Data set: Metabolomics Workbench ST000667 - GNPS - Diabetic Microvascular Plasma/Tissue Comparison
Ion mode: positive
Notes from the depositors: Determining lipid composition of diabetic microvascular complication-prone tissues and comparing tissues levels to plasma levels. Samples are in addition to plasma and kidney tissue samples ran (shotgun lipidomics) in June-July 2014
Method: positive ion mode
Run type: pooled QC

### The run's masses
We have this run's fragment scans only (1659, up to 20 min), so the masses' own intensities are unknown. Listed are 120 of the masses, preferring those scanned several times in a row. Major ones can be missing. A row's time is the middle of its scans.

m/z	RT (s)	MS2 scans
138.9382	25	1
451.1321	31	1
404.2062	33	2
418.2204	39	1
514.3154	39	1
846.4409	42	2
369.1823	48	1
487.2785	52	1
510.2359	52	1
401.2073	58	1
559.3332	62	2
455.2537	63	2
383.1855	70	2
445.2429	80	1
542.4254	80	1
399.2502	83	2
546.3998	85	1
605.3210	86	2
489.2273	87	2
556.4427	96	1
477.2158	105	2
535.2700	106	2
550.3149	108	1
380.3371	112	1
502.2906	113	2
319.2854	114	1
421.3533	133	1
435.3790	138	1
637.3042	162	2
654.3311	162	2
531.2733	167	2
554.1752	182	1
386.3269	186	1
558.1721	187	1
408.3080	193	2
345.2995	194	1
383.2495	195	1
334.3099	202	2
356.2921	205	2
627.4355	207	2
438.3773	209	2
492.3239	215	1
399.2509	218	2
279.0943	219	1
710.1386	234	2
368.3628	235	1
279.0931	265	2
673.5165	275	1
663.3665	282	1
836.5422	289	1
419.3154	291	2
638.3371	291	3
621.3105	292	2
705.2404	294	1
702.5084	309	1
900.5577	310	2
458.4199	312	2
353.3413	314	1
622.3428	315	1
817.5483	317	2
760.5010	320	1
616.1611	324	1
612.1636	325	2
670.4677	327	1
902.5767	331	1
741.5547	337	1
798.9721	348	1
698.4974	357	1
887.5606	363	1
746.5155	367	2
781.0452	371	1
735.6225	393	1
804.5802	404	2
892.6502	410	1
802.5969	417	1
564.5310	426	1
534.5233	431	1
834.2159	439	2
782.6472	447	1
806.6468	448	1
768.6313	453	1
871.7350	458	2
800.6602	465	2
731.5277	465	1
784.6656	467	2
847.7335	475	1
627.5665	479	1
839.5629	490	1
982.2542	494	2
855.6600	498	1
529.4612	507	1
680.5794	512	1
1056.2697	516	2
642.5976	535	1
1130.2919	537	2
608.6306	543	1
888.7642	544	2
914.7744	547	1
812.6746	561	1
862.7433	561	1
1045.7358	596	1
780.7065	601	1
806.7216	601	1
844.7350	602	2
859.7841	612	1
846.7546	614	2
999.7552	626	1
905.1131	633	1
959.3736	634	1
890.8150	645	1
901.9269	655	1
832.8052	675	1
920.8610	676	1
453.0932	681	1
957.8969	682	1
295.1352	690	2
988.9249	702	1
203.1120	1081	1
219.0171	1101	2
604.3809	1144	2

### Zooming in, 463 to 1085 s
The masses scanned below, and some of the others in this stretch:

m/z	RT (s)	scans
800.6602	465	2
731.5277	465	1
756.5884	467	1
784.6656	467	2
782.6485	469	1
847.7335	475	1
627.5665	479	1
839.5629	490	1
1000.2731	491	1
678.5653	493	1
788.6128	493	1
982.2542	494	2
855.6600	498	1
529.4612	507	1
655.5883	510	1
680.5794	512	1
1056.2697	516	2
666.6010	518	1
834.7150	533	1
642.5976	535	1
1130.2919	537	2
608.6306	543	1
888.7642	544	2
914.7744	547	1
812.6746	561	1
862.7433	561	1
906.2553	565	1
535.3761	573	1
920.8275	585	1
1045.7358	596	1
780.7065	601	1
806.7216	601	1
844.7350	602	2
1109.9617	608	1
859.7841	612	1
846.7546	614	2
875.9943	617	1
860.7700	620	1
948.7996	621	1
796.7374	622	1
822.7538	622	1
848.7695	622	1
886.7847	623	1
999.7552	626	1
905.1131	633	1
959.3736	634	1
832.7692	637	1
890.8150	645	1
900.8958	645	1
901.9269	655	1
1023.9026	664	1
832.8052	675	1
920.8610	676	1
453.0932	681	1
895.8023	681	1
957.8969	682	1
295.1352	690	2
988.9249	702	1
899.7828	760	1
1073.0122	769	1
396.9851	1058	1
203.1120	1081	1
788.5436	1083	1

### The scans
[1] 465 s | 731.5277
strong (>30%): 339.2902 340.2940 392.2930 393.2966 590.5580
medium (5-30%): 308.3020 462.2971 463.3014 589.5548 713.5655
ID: A weak lead: PE 34:3, C39H72NO8P, [M+NH4]+.

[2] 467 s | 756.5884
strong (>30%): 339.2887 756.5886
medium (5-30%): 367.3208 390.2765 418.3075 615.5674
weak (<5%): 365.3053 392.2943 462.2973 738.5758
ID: C43H83NO7P+; most likely C43H82NO7P as [M+H]+. No structure assigned. Class: Glycerophospholipids.
Peak formulas, by exact mass:
339.2887 C21H39O3+
365.3053 C23H41O3+
367.3208 C23H43O3+
390.2765 C20H41NO4P+
418.3075 C22H45NO4P+
462.2973 C23H45NO6P+
756.5886 C43H83NO7P+ precursor

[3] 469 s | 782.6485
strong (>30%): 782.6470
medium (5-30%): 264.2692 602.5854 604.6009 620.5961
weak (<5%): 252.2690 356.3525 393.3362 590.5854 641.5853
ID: The fragments point to hexosylceramide: HexCer 18:1;O2/22:1, C46H87NO8, [M+H]+.
Peak formulas, by exact mass:
252.2690 C17H34N+
264.2692 C18H34N+
356.3525 C22H46NO2+
393.3362 C25H45O3+
590.5854 C39H76NO2+
602.5854 C40H76NO2+
604.6009 C40H78NO2+
620.5961 C40H78NO3+
641.5853 C43H77O3+
782.6470 C46H88NO8+ precursor

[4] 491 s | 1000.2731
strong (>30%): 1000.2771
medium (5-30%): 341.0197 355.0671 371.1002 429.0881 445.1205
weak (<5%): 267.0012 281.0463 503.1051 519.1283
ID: Likely siloxane background ion.

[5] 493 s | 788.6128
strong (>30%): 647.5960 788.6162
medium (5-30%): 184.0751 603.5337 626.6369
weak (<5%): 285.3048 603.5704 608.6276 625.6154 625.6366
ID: Best ion formula, uncertain: C44H87NO8P+.
Peak formulas, by exact mass:
184.0751 C12H10NO+
603.5337 C39H71O4+
647.5960 C42H79O4+
788.6162 C44H87NO8P+ precursor

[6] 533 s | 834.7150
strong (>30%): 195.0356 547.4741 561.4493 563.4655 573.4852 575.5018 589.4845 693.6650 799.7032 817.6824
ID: Best ion formula, uncertain: C51H96NO7+.
Peak formulas, by exact mass:
547.4741 C35H63O4+
561.4493 C35H61O5+
563.4655 C35H63O5+
575.5018 C37H67O4+
589.4845 C37H65O5+
799.7032 C51H93NO5+•

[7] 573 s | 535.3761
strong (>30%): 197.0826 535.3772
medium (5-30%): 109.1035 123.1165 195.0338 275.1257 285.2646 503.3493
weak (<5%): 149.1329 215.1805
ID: Low-mass fragments fit 149.1329 C11H17+, 123.1165 C9H15+.

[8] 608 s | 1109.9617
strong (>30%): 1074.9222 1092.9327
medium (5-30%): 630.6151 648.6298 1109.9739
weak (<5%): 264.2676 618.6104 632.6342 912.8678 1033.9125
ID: C66H129N2O10+; most likely C66H125NO10 as [M+NH4]+. No structure assigned.

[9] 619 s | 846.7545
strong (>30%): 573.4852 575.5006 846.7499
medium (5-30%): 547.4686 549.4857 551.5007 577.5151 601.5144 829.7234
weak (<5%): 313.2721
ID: [M+NH4]+ of TG 50:3, C53H96O6 (rule-based lipid annotation). Only the total of carbons and double bonds is known.
Peak formulas, by exact mass:
549.4857 C35H65O4+
846.7499 C53H100NO6+ precursor

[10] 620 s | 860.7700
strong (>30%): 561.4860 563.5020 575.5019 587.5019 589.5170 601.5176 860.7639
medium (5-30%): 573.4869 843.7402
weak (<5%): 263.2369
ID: Level 3: TG 51:3 | C54H98O6 | [M+NH4]+.
Peak formulas, by exact mass:
263.2369 C18H31O+
561.4860 C36H65O4+
563.5020 C36H67O4+
573.4869 C37H65O4+
575.5019 C37H67O4+
587.5019 C38H67O4+
589.5170 C38H69O4+
601.5176 C39H69O4+
843.7402 C54H99O6+ (loss of NH3)
860.7639 C54H102NO6+ precursor

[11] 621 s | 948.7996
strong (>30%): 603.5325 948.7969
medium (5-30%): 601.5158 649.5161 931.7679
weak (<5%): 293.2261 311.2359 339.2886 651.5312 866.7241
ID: Level 3: TG 58:8 | C61H102O6 | [M+NH4]+.
Peak formulas, by exact mass:
311.2359 C22H31O+
339.2886 C21H39O3+
603.5325 C39H71O4+
866.7241 C55H96NO6+ (loss of C6H10)
948.7969 C61H106NO6+ precursor

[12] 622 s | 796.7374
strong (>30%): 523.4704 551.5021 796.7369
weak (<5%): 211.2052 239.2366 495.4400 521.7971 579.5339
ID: Level 3: TG 46:0 | C49H94O6 | [M+NH4]+.
Peak formulas, by exact mass:
523.4704 C33H63O4+
551.5021 C35H67O4+
796.7369 C49H98NO6+ precursor

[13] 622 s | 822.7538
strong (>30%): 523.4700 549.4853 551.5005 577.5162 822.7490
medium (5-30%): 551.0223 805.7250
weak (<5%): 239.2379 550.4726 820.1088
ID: triacylglycerol; TG 48:1; C51H96O6; [M+NH4]+.
Peak formulas, by exact mass:
239.2379 C16H31O+
523.4700 C33H63O4+
805.7250 C51H97O6+ (loss of NH3)
822.7490 C51H100NO6+ precursor

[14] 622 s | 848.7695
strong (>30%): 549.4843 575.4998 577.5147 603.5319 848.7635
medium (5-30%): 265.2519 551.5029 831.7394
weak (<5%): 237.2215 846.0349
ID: triacylglycerol; TG 50:2; C53H98O6; [M+NH4]+. Only the total of carbons and double bonds is known.
Peak formulas, by exact mass:
265.2519 C18H33O+
551.5029 C35H67O4+
848.7635 C53H102NO6+ precursor

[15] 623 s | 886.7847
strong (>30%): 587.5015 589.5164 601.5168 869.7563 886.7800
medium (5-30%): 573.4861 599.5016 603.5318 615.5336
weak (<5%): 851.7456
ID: triacylglycerol; TG 53:4; C56H100O6; [M+NH4]+.
Peak formulas, by exact mass:
573.4861 C37H65O4+
587.5015 C38H67O4+
599.5016 C39H67O4+
601.5168 C39H69O4+
615.5336 C40H71O4+
851.7456 C56H99O5+ (loss of H2O + NH3)
869.7563 C56H101O6+ (loss of NH3)
886.7800 C56H104NO6+ precursor

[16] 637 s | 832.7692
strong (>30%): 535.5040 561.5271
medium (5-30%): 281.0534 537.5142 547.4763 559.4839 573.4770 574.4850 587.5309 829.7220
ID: Composition C53H102NO5+; not identified further. This scan alone may not settle the call.

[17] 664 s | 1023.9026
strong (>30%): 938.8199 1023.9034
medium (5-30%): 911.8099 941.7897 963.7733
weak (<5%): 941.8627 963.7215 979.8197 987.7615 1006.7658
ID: Best ion formula, uncertain: C65H119N2O6+. This ion alone may not settle the call.
Peak formulas, by exact mass:
911.8099 C59H107O6+
938.8199 C60H108NO6+ (loss of C5H11N)
1023.9034 C65H119N2O6+ precursor

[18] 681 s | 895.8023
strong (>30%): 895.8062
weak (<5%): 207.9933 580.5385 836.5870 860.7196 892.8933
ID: Best ion formula, uncertain: C57H108NaO5+. This ion alone may not settle the call.

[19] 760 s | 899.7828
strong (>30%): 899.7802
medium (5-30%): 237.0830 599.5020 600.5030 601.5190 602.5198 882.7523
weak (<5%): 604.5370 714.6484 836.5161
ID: Best ion formula, uncertain: C57H104NO6+. What was isolated is the M+1 isotope of that ion.

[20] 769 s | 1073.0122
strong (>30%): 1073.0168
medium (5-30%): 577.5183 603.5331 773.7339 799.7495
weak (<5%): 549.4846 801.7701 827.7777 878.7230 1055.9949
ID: Best ion formula, uncertain: C69H134NO6+. This scan alone may not settle the call.

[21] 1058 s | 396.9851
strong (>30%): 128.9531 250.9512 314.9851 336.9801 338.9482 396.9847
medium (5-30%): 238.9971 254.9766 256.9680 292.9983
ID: Likely inorganic or metal-containing ion.

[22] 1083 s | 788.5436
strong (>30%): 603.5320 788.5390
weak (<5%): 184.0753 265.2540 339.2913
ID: Composition C42H79NO10P+; not identified further. This scan alone may not settle the call.

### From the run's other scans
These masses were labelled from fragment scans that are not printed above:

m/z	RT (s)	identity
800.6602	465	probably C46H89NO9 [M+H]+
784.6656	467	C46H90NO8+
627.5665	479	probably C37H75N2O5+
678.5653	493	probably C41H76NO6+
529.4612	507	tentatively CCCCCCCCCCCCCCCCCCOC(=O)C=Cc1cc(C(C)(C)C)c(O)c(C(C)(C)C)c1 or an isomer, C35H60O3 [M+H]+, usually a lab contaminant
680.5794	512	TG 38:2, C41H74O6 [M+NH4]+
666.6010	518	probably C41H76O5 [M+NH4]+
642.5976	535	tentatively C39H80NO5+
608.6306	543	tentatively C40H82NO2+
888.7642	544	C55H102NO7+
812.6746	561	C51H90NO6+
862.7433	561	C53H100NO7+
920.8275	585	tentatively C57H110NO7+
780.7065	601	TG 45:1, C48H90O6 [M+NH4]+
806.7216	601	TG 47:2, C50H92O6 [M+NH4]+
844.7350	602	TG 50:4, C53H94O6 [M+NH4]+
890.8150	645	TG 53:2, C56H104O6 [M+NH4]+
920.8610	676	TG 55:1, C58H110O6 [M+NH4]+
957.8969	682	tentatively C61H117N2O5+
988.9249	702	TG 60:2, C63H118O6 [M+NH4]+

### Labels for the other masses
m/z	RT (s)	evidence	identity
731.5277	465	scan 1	tentatively PE 34:3, C39H72NO8P [M+NH4]+
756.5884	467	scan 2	probably C43H82NO7P [M+H]+
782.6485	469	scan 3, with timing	HexCer 18:1;O2/22:1, C46H87NO8 [M+H]+, though it may just be [M+H-H2O]+ of the molecule that gives 800.6602 (C46H89NO9)
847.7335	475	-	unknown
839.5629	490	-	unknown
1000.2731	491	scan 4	probably a siloxane background ion
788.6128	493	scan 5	tentatively C44H87NO8P+
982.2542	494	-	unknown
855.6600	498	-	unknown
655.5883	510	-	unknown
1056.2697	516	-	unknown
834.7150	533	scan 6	tentatively C51H96NO7+
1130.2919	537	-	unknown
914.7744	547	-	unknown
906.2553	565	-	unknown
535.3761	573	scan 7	unknown
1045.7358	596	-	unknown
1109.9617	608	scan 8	probably C66H125NO10 [M+NH4]+
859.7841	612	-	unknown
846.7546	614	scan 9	TG 50:3, C53H96O6 [M+NH4]+
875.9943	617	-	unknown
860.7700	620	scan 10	TG 51:3, C54H98O6 [M+NH4]+
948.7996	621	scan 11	TG 58:8, C61H102O6 [M+NH4]+
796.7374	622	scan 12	TG 46:0, C49H94O6 [M+NH4]+
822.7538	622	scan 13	TG 48:1, C51H96O6 [M+NH4]+
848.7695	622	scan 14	TG 50:2, C53H98O6 [M+NH4]+
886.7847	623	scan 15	TG 53:4, C56H100O6 [M+NH4]+
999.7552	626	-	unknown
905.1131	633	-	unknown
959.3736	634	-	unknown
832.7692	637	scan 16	probably C53H102NO5+
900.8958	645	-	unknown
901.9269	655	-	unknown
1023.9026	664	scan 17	tentatively C65H119N2O6+
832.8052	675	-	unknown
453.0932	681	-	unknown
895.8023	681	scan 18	tentatively C57H108NaO5+
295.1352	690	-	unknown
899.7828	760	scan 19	perhaps an isotope peak of C57H104NO6+
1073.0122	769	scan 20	tentatively C69H134NO6+
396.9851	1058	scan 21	probably an inorganic or metal-containing ion
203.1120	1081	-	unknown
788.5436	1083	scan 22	probably C42H79NO10P+